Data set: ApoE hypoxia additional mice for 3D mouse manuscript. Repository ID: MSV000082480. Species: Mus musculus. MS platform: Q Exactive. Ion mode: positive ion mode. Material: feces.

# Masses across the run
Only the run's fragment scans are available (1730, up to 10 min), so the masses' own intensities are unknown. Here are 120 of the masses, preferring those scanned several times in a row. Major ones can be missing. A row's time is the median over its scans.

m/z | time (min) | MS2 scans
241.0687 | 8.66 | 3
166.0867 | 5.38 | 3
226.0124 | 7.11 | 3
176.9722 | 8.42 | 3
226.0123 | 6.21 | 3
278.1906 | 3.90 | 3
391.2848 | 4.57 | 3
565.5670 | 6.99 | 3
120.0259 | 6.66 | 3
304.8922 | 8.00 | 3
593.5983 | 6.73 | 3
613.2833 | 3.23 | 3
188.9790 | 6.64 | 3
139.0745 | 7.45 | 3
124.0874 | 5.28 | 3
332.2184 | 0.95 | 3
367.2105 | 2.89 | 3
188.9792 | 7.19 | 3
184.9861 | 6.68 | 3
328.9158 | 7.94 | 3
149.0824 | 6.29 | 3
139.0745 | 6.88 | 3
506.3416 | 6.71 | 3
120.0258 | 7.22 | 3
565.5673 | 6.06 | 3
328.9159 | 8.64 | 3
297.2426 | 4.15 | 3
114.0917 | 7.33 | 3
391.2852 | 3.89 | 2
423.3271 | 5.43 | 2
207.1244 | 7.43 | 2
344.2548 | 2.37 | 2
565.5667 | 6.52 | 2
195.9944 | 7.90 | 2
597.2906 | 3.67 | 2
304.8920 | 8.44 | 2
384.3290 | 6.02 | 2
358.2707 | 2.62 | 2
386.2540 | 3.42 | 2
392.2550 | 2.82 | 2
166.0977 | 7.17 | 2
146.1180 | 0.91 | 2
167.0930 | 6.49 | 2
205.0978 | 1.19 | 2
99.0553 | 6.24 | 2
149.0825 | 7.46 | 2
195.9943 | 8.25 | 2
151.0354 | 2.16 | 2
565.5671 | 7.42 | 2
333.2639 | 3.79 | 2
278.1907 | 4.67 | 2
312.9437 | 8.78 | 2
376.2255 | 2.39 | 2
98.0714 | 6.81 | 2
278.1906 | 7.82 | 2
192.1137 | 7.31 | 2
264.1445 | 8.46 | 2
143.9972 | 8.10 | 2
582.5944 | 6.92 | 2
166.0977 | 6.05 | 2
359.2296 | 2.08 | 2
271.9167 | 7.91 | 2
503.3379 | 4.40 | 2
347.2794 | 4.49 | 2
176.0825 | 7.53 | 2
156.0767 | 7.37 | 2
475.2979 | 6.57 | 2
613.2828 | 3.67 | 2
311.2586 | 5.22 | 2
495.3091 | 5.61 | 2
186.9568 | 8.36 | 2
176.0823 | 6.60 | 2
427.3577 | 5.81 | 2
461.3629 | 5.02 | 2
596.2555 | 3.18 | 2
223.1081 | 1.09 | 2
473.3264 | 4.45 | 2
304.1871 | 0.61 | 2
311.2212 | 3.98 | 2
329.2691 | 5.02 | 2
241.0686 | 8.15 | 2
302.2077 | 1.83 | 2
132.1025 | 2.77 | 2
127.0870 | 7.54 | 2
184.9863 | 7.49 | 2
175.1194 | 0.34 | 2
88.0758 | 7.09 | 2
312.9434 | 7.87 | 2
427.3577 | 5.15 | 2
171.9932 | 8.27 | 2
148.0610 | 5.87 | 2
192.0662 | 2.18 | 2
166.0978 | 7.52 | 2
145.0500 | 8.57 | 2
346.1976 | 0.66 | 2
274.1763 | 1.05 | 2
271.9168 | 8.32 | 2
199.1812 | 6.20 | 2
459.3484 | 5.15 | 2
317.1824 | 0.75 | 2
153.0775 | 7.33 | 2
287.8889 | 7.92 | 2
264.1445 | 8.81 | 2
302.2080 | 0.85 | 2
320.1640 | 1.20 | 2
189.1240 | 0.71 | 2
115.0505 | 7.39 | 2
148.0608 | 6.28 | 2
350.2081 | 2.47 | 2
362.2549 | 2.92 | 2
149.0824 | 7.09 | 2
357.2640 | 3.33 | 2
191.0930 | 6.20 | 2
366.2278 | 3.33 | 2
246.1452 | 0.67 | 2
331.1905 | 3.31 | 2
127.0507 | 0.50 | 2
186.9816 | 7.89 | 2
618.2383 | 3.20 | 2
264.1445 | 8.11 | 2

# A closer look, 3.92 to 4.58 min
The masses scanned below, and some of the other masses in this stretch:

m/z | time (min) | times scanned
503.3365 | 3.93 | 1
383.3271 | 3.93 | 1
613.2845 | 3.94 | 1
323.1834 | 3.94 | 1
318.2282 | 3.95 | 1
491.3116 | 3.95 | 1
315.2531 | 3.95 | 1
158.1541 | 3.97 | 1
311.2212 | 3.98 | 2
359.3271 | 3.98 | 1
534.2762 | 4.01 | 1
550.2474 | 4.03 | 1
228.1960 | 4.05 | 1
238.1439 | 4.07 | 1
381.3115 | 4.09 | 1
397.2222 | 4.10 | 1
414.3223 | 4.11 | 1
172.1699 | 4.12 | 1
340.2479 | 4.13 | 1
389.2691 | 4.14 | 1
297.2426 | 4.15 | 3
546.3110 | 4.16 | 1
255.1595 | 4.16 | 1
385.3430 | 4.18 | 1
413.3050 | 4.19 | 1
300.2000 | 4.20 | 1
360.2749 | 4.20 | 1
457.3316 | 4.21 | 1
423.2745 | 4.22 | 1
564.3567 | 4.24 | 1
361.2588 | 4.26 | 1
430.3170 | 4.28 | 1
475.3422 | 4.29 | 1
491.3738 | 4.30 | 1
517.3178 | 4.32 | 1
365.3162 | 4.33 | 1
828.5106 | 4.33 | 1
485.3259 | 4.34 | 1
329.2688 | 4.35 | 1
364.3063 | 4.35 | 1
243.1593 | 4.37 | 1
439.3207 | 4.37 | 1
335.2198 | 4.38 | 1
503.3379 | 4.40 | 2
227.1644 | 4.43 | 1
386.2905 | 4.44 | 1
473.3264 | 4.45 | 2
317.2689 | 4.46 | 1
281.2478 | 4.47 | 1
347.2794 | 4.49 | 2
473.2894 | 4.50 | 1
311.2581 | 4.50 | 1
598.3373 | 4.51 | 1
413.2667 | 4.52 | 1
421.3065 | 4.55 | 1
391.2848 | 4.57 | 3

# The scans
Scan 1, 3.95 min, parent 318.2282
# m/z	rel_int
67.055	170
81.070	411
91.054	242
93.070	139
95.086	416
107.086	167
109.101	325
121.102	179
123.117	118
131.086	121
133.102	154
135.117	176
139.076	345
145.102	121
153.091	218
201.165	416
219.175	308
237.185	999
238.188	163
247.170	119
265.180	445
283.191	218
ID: Ion formula C16H32NO5+; adduct and structure open.
Peaks:
- m/z 67.055 C5H7+
- m/z 81.070 C6H9+
- m/z 91.054 C7H7+
- m/z 93.070 C7H9+
- m/z 95.086 C7H11+
- m/z 107.086 C8H11+
- m/z 109.101 C8H13+
- m/z 121.102 C9H13+
- m/z 123.117 C9H15+
- m/z 131.086 C10H11+
- m/z 133.102 C10H13+
- m/z 135.117 C10H15+
- m/z 139.076 C8H11O2+
- m/z 145.102 C11H13+
- m/z 153.091 C9H13O2+
- m/z 201.165 C15H21+
- m/z 219.175 C15H23O+
- m/z 237.185 C15H25O2+
- m/z 247.170 C16H23O2+
- m/z 265.180 C16H25O3+
- m/z 283.191 C16H27O4+

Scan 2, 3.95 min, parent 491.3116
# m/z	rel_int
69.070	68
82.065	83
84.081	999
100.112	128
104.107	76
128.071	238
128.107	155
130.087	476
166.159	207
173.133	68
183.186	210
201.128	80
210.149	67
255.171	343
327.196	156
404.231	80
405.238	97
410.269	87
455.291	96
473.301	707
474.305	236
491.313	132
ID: Best ion formula, uncertain: C27H43N2O6+.
Peaks:
- m/z 69.070 C5H9+
- m/z 82.065 C5H8N+
- m/z 84.081 C5H10N+
- m/z 100.112 C6H14N+
- m/z 104.107 C5H14NO+
- m/z 128.071 C6H10NO2+
- m/z 128.107 C7H14NO+
- m/z 130.087 C6H12NO2+
- m/z 166.159 C11H20N+
- m/z 173.133 C13H17+
- m/z 183.186 C11H23N2+
- m/z 201.128 C14H17O+
- m/z 210.149 C12H20NO2+
- m/z 255.171 C13H23N2O3+
- m/z 327.196 C21H27O3+
- m/z 410.269 C26H36NO3+
- m/z 455.291 C27H39N2O4+
- m/z 473.301 C27H41N2O5+
- m/z 491.313 C27H43N2O6+ (precursor)

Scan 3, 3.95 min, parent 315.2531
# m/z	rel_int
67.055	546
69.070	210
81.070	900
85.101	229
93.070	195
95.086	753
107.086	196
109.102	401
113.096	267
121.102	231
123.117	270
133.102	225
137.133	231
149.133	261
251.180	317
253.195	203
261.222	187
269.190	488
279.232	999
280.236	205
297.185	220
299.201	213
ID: Likely formula C18H34O4 ([M+H]+, ion C18H35O4+).
Peaks:
- m/z 67.055 C5H7+
- m/z 69.070 C5H9+
- m/z 81.070 C6H9+
- m/z 85.101 C6H13+
- m/z 93.070 C7H9+
- m/z 95.086 C7H11+
- m/z 107.086 C8H11+
- m/z 109.102 C8H13+
- m/z 113.096 C7H13O+
- m/z 121.102 C9H13+
- m/z 123.117 C9H15+
- m/z 133.102 C10H13+
- m/z 137.133 C10H17+
- m/z 149.133 C11H17+
- m/z 261.222 C18H29O+
- m/z 279.232 C18H31O2+

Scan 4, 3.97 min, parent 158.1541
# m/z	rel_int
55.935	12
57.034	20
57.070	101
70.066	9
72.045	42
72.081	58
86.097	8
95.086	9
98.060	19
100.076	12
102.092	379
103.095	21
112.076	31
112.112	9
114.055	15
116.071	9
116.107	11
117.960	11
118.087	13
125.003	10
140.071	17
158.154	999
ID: Likely formula C9H19NO ([M+H]+, ion C9H20NO+).
Peaks:
- m/z 57.034 C3H5O+
- m/z 57.070 C4H9+
- m/z 72.045 C3H6NO+
- m/z 72.081 C4H10N+
- m/z 102.092 C5H12NO+
- m/z 158.154 C9H20NO+ (precursor)

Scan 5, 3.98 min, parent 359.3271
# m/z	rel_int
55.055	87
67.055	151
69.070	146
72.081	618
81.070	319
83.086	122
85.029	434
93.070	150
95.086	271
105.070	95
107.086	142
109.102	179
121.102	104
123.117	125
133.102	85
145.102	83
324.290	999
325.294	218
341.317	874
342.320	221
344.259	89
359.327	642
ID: Best ion formula, uncertain: C20H43N2O3+.
Structure candidates for C20H42N2O3 [M+H]+, most likely first:
- NCCCCNC(=O)CCCCCCCCC(O)CCCCCCO (in silico), p=0.06
- NCCCCNC(=O)CCCCCCCC(O)CCCCCCCO (in silico), p=0.05
- none of these, p=0.89
Peaks:
- m/z 55.055 C4H7+
- m/z 67.055 C5H7+
- m/z 69.070 C5H9+
- m/z 72.081 C4H10N+
- m/z 81.070 C6H9+
- m/z 83.086 C6H11+
- m/z 85.029 C4H5O2+
- m/z 93.070 C7H9+
- m/z 95.086 C7H11+
- m/z 105.070 C8H9+
- m/z 107.086 C8H11+
- m/z 109.102 C8H13+
- m/z 121.102 C9H13+
- m/z 123.117 C9H15+
- m/z 133.102 C10H13+
- m/z 145.102 C11H13+
- m/z 324.290 C20H38NO2+
- m/z 341.317 C20H41N2O2+
- m/z 359.327 C20H43N2O3+ (precursor)

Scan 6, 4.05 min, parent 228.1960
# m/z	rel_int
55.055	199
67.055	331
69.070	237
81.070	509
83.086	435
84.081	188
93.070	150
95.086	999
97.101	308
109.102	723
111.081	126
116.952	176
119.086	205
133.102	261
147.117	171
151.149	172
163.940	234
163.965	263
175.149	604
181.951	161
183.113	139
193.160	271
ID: Ion formula C13H26NO2+; adduct and structure open.
Peaks:
- m/z 55.055 C4H7+
- m/z 67.055 C5H7+
- m/z 69.070 C5H9+
- m/z 81.070 C6H9+
- m/z 83.086 C6H11+
- m/z 84.081 C5H10N+
- m/z 93.070 C7H9+
- m/z 95.086 C7H11+
- m/z 97.101 C7H13+
- m/z 109.102 C8H13+
- m/z 111.081 C7H11O+
- m/z 119.086 C9H11+
- m/z 133.102 C10H13+
- m/z 147.117 C11H15+
- m/z 151.149 C11H19+
- m/z 175.149 C13H19+
- m/z 193.160 C13H21O+

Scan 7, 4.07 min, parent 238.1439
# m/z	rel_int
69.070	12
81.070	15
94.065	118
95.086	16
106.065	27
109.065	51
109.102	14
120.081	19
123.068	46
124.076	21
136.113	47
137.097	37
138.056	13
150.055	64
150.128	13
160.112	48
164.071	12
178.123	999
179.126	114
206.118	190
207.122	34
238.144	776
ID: Likely formula C13H19NO3 ([M+H]+, ion C13H20NO3+).
Peaks:
- m/z 94.065 C6H8N+
- m/z 109.065 C7H9O+
- m/z 136.113 C9H14N+
- m/z 150.055 C8H8NO2+
- m/z 160.112 C11H14N+
- m/z 178.123 C11H16NO+
- m/z 206.118 C12H16NO2+
- m/z 238.144 C13H20NO3+ (precursor)

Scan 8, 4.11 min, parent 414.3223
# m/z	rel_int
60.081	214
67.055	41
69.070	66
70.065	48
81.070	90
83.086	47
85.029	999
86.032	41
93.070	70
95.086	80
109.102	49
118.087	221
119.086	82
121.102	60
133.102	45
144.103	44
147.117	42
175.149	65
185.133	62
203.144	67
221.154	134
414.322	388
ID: Fragments are those of a acylcarnitine. Mass fits CAR 16:1;O, C23H43NO5, as [M+H]+. Only the carbons, unsaturation and extra oxygens of the chain are known.
Peaks:
- m/z 60.081 C3H10N+
- m/z 67.055 C5H7+
- m/z 69.070 C5H9+
- m/z 70.065 C4H8N+
- m/z 81.070 C6H9+
- m/z 83.086 C6H11+
- m/z 85.029 C4H5O2+
- m/z 93.070 C7H9+
- m/z 95.086 C7H11+
- m/z 109.102 C8H13+
- m/z 118.087 C5H12NO2+
- m/z 119.086 C9H11+
- m/z 121.102 C9H13+
- m/z 133.102 C10H13+
- m/z 144.103 C7H14NO2+
- m/z 147.117 C11H15+
- m/z 175.149 C13H19+
- m/z 185.133 C14H17+
- m/z 203.144 C14H19O+
- m/z 221.154 C14H21O2+
- m/z 414.322 C23H44NO5+ (precursor)

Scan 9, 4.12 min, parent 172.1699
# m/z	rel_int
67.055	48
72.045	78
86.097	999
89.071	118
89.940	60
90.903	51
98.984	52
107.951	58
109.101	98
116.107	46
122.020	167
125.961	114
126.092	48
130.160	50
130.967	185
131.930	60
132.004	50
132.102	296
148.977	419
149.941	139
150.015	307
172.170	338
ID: Likely formula C10H21NO ([M+H]+, ion C10H22NO+). Some main peaks are unassigned, so the spectrum may be mixed.

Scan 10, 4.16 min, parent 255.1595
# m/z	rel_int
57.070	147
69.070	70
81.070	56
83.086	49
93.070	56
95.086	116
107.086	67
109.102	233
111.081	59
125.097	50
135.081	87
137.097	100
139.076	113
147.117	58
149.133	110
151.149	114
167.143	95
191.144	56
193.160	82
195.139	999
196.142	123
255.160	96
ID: Ion formula C14H23O4+; adduct and structure open.
Peaks:
- m/z 57.070 C4H9+
- m/z 69.070 C5H9+
- m/z 81.070 C6H9+
- m/z 83.086 C6H11+
- m/z 93.070 C7H9+
- m/z 95.086 C7H11+
- m/z 107.086 C8H11+
- m/z 109.102 C8H13+
- m/z 111.081 C7H11O+
- m/z 125.097 C8H13O+
- m/z 135.081 C9H11O+
- m/z 137.097 C9H13O+
- m/z 139.076 C8H11O2+
- m/z 147.117 C11H15+
- m/z 149.133 C11H17+
- m/z 151.149 C11H19+
- m/z 167.143 C11H19O+
- m/z 191.144 C13H19O+
- m/z 193.160 C13H21O+
- m/z 195.139 C12H19O2+
- m/z 255.160 C14H23O4+ (precursor)

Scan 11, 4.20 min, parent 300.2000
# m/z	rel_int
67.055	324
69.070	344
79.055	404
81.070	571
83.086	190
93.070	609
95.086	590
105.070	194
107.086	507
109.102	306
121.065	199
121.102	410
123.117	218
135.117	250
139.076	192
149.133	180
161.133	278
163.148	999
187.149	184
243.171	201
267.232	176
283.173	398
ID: Ion formula C16H30NO2S+; adduct and structure open.
Peaks:
- m/z 67.055 C5H7+
- m/z 69.070 C5H9+
- m/z 79.055 C6H7+
- m/z 81.070 C6H9+
- m/z 83.086 C6H11+
- m/z 93.070 C7H9+
- m/z 95.086 C7H11+
- m/z 105.070 C8H9+
- m/z 107.086 C8H11+
- m/z 109.102 C8H13+
- m/z 121.065 C8H9O+
- m/z 121.102 C9H13+
- m/z 123.117 C9H15+
- m/z 135.117 C10H15+
- m/z 139.076 C8H11O2+
- m/z 149.133 C11H17+
- m/z 161.133 C12H17+
- m/z 163.148 C12H19+
- m/z 187.149 C14H19+
- m/z 283.173 C16H27O2S+

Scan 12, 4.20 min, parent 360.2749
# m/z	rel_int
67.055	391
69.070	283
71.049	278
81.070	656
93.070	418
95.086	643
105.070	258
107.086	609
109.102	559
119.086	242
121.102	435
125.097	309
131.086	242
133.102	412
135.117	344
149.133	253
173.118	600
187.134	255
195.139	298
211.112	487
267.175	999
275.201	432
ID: Likely formula C19H34O5 ([M+NH4]+, ion C19H38NO5+).
Peaks:
- m/z 67.055 C5H7+
- m/z 69.070 C5H9+
- m/z 71.049 C4H7O+
- m/z 81.070 C6H9+
- m/z 93.070 C7H9+
- m/z 95.086 C7H11+
- m/z 105.070 C8H9+
- m/z 107.086 C8H11+
- m/z 109.102 C8H13+
- m/z 119.086 C9H11+
- m/z 121.102 C9H13+
- m/z 125.097 C8H13O+
- m/z 131.086 C10H11+
- m/z 133.102 C10H13+
- m/z 135.117 C10H15+
- m/z 149.133 C11H17+
- m/z 173.118 C9H17O3+
- m/z 187.134 C10H19O3+
- m/z 195.139 C12H19O2+
- m/z 275.201 C18H27O2+

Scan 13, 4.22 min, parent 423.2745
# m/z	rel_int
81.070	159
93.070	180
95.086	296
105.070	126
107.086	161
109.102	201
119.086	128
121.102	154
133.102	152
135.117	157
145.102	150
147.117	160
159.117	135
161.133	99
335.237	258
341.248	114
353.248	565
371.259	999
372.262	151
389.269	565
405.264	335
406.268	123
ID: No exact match. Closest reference: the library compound, CC(CCC(=O)O)C1CCC2C3C(=O)C(O)C4CC(O)CCC4(C)C3CCC12C ([M+H]+ 407.2792), shifted by +15.9949 (+O). 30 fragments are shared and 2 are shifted. That gives C24H38O6 ([M+H]+). The link is tentative.
Peaks:
- m/z 81.070 C6H9+
- m/z 93.070 C7H9+
- m/z 95.086 C7H11+
- m/z 105.070 C8H9+
- m/z 107.086 C8H11+
- m/z 109.102 C8H13+
- m/z 119.086 C9H11+
- m/z 121.102 C9H13+
- m/z 133.102 C10H13+
- m/z 135.117 C10H15+
- m/z 145.102 C11H13+
- m/z 147.117 C11H15+
- m/z 159.117 C12H15+
- m/z 161.133 C12H17+
- m/z 341.248 C23H33O2+
- m/z 405.264 C24H37O5+

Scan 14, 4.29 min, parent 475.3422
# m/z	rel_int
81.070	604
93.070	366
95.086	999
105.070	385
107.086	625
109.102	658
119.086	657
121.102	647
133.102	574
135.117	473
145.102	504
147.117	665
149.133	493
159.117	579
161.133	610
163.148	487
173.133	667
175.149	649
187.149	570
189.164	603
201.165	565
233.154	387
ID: Formula only (level 4): ion C29H47O5+; adduct uncertain.
Peaks:
- m/z 81.070 C6H9+
- m/z 93.070 C7H9+
- m/z 95.086 C7H11+
- m/z 105.070 C8H9+
- m/z 107.086 C8H11+
- m/z 109.102 C8H13+
- m/z 119.086 C9H11+
- m/z 121.102 C9H13+
- m/z 133.102 C10H13+
- m/z 135.117 C10H15+
- m/z 145.102 C11H13+
- m/z 147.117 C11H15+
- m/z 149.133 C11H17+
- m/z 159.117 C12H15+
- m/z 161.133 C12H17+
- m/z 163.148 C12H19+
- m/z 173.133 C13H17+
- m/z 175.149 C13H19+
- m/z 187.149 C14H19+
- m/z 189.164 C14H21+
- m/z 201.165 C15H21+
- m/z 233.154 C15H21O2+

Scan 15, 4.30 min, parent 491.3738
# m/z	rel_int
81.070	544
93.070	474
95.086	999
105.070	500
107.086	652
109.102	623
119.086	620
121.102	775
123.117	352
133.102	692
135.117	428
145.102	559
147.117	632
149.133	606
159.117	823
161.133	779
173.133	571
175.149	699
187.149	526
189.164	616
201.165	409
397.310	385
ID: Formula only (level 4): ion C30H51O5+; adduct uncertain.
Peaks:
- m/z 81.070 C6H9+
- m/z 93.070 C7H9+
- m/z 95.086 C7H11+
- m/z 105.070 C8H9+
- m/z 107.086 C8H11+
- m/z 109.102 C8H13+
- m/z 119.086 C9H11+
- m/z 121.102 C9H13+
- m/z 123.117 C9H15+
- m/z 133.102 C10H13+
- m/z 135.117 C10H15+
- m/z 145.102 C11H13+
- m/z 147.117 C11H15+
- m/z 149.133 C11H17+
- m/z 159.117 C12H15+
- m/z 161.133 C12H17+
- m/z 173.133 C13H17+
- m/z 175.149 C13H19+
- m/z 187.149 C14H19+
- m/z 189.164 C14H21+
- m/z 201.165 C15H21+
- m/z 397.310 C27H41O2+

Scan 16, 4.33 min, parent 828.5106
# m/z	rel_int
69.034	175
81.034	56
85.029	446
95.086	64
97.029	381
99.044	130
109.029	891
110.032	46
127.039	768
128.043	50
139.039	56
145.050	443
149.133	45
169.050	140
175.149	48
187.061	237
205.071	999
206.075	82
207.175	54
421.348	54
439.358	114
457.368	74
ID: Likely formula C43H70O14 ([M+NH4]+, ion C43H74NO14+).
Peaks:
- m/z 69.034 C4H5O+
- m/z 81.034 C5H5O+
- m/z 85.029 C4H5O2+
- m/z 95.086 C7H11+
- m/z 97.029 C5H5O2+
- m/z 99.044 C5H7O2+
- m/z 109.029 C6H5O2+
- m/z 127.039 C6H7O3+
- m/z 139.039 C7H7O3+
- m/z 145.050 C6H9O4+
- m/z 149.133 C11H17+
- m/z 169.050 C8H9O4+
- m/z 175.149 C13H19+
- m/z 187.061 C8H11O5+
- m/z 205.071 C8H13O6+
- m/z 207.175 C14H23O+
- m/z 421.348 C30H45O+
- m/z 439.358 C30H47O2+
- m/z 457.368 C30H49O3+

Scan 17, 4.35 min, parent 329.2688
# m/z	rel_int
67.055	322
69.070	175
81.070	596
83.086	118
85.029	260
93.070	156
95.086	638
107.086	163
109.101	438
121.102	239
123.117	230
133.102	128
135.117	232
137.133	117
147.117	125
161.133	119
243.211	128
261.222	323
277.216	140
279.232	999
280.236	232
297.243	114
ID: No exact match. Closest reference: FA 18:1;O methyl ester ([M+H-H2O]+ 295.2632), shifted by +34.0055 (+H2O2). (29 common, 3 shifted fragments) Ion formula C19H37O4+. The link is tentative.
Peaks:
- m/z 67.055 C5H7+
- m/z 69.070 C5H9+
- m/z 81.070 C6H9+
- m/z 83.086 C6H11+
- m/z 93.070 C7H9+
- m/z 95.086 C7H11+
- m/z 107.086 C8H11+
- m/z 109.101 C8H13+
- m/z 121.102 C9H13+
- m/z 123.117 C9H15+
- m/z 133.102 C10H13+
- m/z 135.117 C10H15+
- m/z 137.133 C10H17+
- m/z 147.117 C11H15+
- m/z 161.133 C12H17+
- m/z 279.232 C18H31O2+
- m/z 297.243 C18H33O3+

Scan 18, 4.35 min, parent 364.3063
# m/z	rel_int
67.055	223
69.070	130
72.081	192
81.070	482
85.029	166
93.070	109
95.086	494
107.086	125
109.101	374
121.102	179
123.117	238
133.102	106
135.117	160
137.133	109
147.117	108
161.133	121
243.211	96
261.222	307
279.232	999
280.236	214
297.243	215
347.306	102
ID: Likely formula C19H38O5 ([M+NH4]+, ion C19H42NO5+).
Peaks:
- m/z 67.055 C5H7+
- m/z 69.070 C5H9+
- m/z 81.070 C6H9+
- m/z 85.029 C4H5O2+
- m/z 93.070 C7H9+
- m/z 95.086 C7H11+
- m/z 107.086 C8H11+
- m/z 109.101 C8H13+
- m/z 121.102 C9H13+
- m/z 123.117 C9H15+
- m/z 133.102 C10H13+
- m/z 135.117 C10H15+
- m/z 137.133 C10H17+
- m/z 147.117 C11H15+
- m/z 161.133 C12H17+
- m/z 261.222 C18H29O+
- m/z 279.232 C18H31O2+
- m/z 297.243 C18H33O3+

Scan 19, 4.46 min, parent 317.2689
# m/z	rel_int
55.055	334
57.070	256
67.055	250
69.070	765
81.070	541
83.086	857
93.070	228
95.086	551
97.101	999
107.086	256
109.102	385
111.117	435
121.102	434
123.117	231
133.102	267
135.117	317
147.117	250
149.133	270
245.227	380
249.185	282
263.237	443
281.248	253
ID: Likely formula C18H36O4 ([M+H]+, ion C18H37O4+).
Peaks:
- m/z 55.055 C4H7+
- m/z 57.070 C4H9+
- m/z 67.055 C5H7+
- m/z 69.070 C5H9+
- m/z 81.070 C6H9+
- m/z 83.086 C6H11+
- m/z 93.070 C7H9+
- m/z 95.086 C7H11+
- m/z 97.101 C7H13+
- m/z 107.086 C8H11+
- m/z 109.102 C8H13+
- m/z 111.117 C8H15+
- m/z 121.102 C9H13+
- m/z 123.117 C9H15+
- m/z 133.102 C10H13+
- m/z 135.117 C10H15+
- m/z 147.117 C11H15+
- m/z 149.133 C11H17+
- m/z 245.227 C18H29+
- m/z 263.237 C18H31O+
- m/z 281.248 C18H33O2+

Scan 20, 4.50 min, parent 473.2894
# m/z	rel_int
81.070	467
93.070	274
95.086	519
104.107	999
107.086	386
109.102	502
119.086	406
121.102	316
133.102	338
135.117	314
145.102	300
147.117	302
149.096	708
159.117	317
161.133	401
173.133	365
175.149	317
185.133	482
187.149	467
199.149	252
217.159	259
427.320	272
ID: Low-mass fragments fit 173.133 C13H17+, 161.133 C12H17+, 159.117 C12H15+, 149.096 C10H13O+, 147.117 C11H15+, 145.102 C11H13+, 135.117 C10H15+, 133.102 C10H13+, 121.102 C9H13+, 119.086 C9H11+, 109.102 C8H13+, 107.086 C8H11+, 104.107 C5H14NO+, 95.086 C7H11+, 93.070 C7H9+, 81.070 C6H9+. Commonly read as 104.107 (choline), though other structures fit.

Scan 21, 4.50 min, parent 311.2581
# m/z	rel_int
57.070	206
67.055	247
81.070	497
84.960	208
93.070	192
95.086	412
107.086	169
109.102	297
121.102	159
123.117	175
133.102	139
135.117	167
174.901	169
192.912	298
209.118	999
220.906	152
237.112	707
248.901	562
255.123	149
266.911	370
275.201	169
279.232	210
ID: Ion formula C19H35O3+; adduct and structure open. Some main peaks are unassigned, so the spectrum may be mixed.

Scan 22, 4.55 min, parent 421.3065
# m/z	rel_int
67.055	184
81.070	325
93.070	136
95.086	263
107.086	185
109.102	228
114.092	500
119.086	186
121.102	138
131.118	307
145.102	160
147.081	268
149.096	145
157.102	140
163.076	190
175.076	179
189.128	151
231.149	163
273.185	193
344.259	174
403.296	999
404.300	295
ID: Likely formula C24H40N2O4 ([M+H]+, ion C24H41N2O4+).
Peaks:
- m/z 67.055 C5H7+
- m/z 81.070 C6H9+
- m/z 93.070 C7H9+
- m/z 95.086 C7H11+
- m/z 107.086 C8H11+
- m/z 109.102 C8H13+
- m/z 114.092 C6H12NO+
- m/z 119.086 C9H11+
- m/z 121.102 C9H13+
- m/z 131.118 C6H15N2O+
- m/z 145.102 C11H13+
- m/z 147.081 C10H11O+
- m/z 149.096 C10H13O+
- m/z 157.102 C12H13+
- m/z 163.076 C10H11O2+
- m/z 175.076 C11H11O2+
- m/z 189.128 C13H17O+
- m/z 231.149 C14H19N2O+
- m/z 273.185 C18H25O2+
- m/z 344.259 C22H34NO2+
- m/z 403.296 C24H39N2O3+

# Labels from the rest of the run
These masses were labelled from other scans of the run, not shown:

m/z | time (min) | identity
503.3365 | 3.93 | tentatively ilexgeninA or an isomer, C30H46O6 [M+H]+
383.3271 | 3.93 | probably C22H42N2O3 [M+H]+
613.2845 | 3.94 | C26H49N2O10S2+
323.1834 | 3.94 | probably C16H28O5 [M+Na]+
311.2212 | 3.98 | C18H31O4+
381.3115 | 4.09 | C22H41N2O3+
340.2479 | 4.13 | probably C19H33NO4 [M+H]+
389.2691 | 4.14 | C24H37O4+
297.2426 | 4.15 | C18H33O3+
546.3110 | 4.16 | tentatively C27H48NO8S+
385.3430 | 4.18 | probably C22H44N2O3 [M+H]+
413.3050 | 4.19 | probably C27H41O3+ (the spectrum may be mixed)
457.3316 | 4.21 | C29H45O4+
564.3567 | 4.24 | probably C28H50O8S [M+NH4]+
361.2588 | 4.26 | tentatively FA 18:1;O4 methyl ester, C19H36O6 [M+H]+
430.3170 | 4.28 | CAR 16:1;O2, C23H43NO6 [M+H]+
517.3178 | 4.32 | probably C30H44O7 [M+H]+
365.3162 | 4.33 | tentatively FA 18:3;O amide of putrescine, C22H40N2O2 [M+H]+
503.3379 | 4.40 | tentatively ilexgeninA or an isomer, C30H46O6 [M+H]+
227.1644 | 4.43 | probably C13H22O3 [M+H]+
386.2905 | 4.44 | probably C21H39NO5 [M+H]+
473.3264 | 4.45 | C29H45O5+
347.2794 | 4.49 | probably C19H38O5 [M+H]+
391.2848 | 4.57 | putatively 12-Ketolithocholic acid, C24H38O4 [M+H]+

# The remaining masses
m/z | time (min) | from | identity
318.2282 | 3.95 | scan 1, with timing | probably [M+NH4]+ of the molecule that gives 323.1834 (C16H28O5)
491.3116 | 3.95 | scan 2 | tentatively C27H43N2O6+
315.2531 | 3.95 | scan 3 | probably C18H34O4 [M+H]+
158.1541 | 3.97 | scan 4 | probably C9H19NO [M+H]+
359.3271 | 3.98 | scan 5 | tentatively C20H43N2O3+
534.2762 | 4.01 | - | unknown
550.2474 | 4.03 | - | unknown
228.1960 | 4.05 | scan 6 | C13H26NO2+
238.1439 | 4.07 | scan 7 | probably C13H19NO3 [M+H]+
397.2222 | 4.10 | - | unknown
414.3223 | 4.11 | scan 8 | CAR 16:1;O, C23H43NO5 [M+H]+
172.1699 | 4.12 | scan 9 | probably C10H21NO [M+H]+ (the spectrum may be mixed)
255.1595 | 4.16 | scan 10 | C14H23O4+
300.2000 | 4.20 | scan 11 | C16H30NO2S+
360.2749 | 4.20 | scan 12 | probably C19H34O5 [M+NH4]+
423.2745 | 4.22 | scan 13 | probably C24H38O6 [M+H]+
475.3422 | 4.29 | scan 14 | C29H47O5+
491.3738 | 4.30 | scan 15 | C30H51O5+
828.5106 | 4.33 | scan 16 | probably C43H70O14 [M+NH4]+
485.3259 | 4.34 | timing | probably [M+H-H2O]+ of the molecule that gives 503.3379 (tentatively ilexgeninA or an isomer)
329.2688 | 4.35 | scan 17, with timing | probably [M+H-H2O]+ of the molecule that gives 364.3063 (C19H38O5)
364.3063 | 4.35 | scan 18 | probably C19H38O5 [M+NH4]+
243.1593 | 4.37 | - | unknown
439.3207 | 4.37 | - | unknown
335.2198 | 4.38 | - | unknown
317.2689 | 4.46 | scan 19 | probably C18H36O4 [M+H]+
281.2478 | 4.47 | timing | probably [M+H-2H2O]+ of the molecule that gives 317.2689 (C18H36O4)
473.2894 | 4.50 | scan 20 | unknown
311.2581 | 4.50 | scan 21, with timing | probably [M+H-2H2O]+ of the molecule that gives 347.2794 (C19H38O5)
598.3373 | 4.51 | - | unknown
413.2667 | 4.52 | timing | probably [M+Na]+ of the molecule that gives 391.2848 (putatively 12-Ketolithocholic acid)
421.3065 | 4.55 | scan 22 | probably C24H40N2O4 [M+H]+

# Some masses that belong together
- At 3.94 min, 2 masses probably come from one molecule, C16H28O5: 323.1834 [M+Na]+ and 318.2282 [M+NH4]+.
- At 4.35 min, 2 masses probably come from one molecule, C19H38O5: 364.3063 [M+NH4]+ and 329.2688 [M+H-H2O]+.
- At 4.40 min, 2 masses probably come from one molecule, tentatively ilexgeninA or an isomer (C30H46O6): 503.3379 [M+H]+ and 485.3259 [M+H-H2O]+.
- At 4.46 min, 2 masses probably come from one molecule, C18H36O4: 317.2689 [M+H]+ and 281.2478 [M+H-2H2O]+.
- At 4.49 min, 2 masses probably come from one molecule, C19H38O5: 347.2794 [M+H]+ and 311.2581 [M+H-2H2O]+.
- At 4.57 min, 2 masses probably come from one molecule, putatively 12-Ketolithocholic acid (C24H38O4): 391.2848 [M+H]+ and 413.2667 [M+Na]+.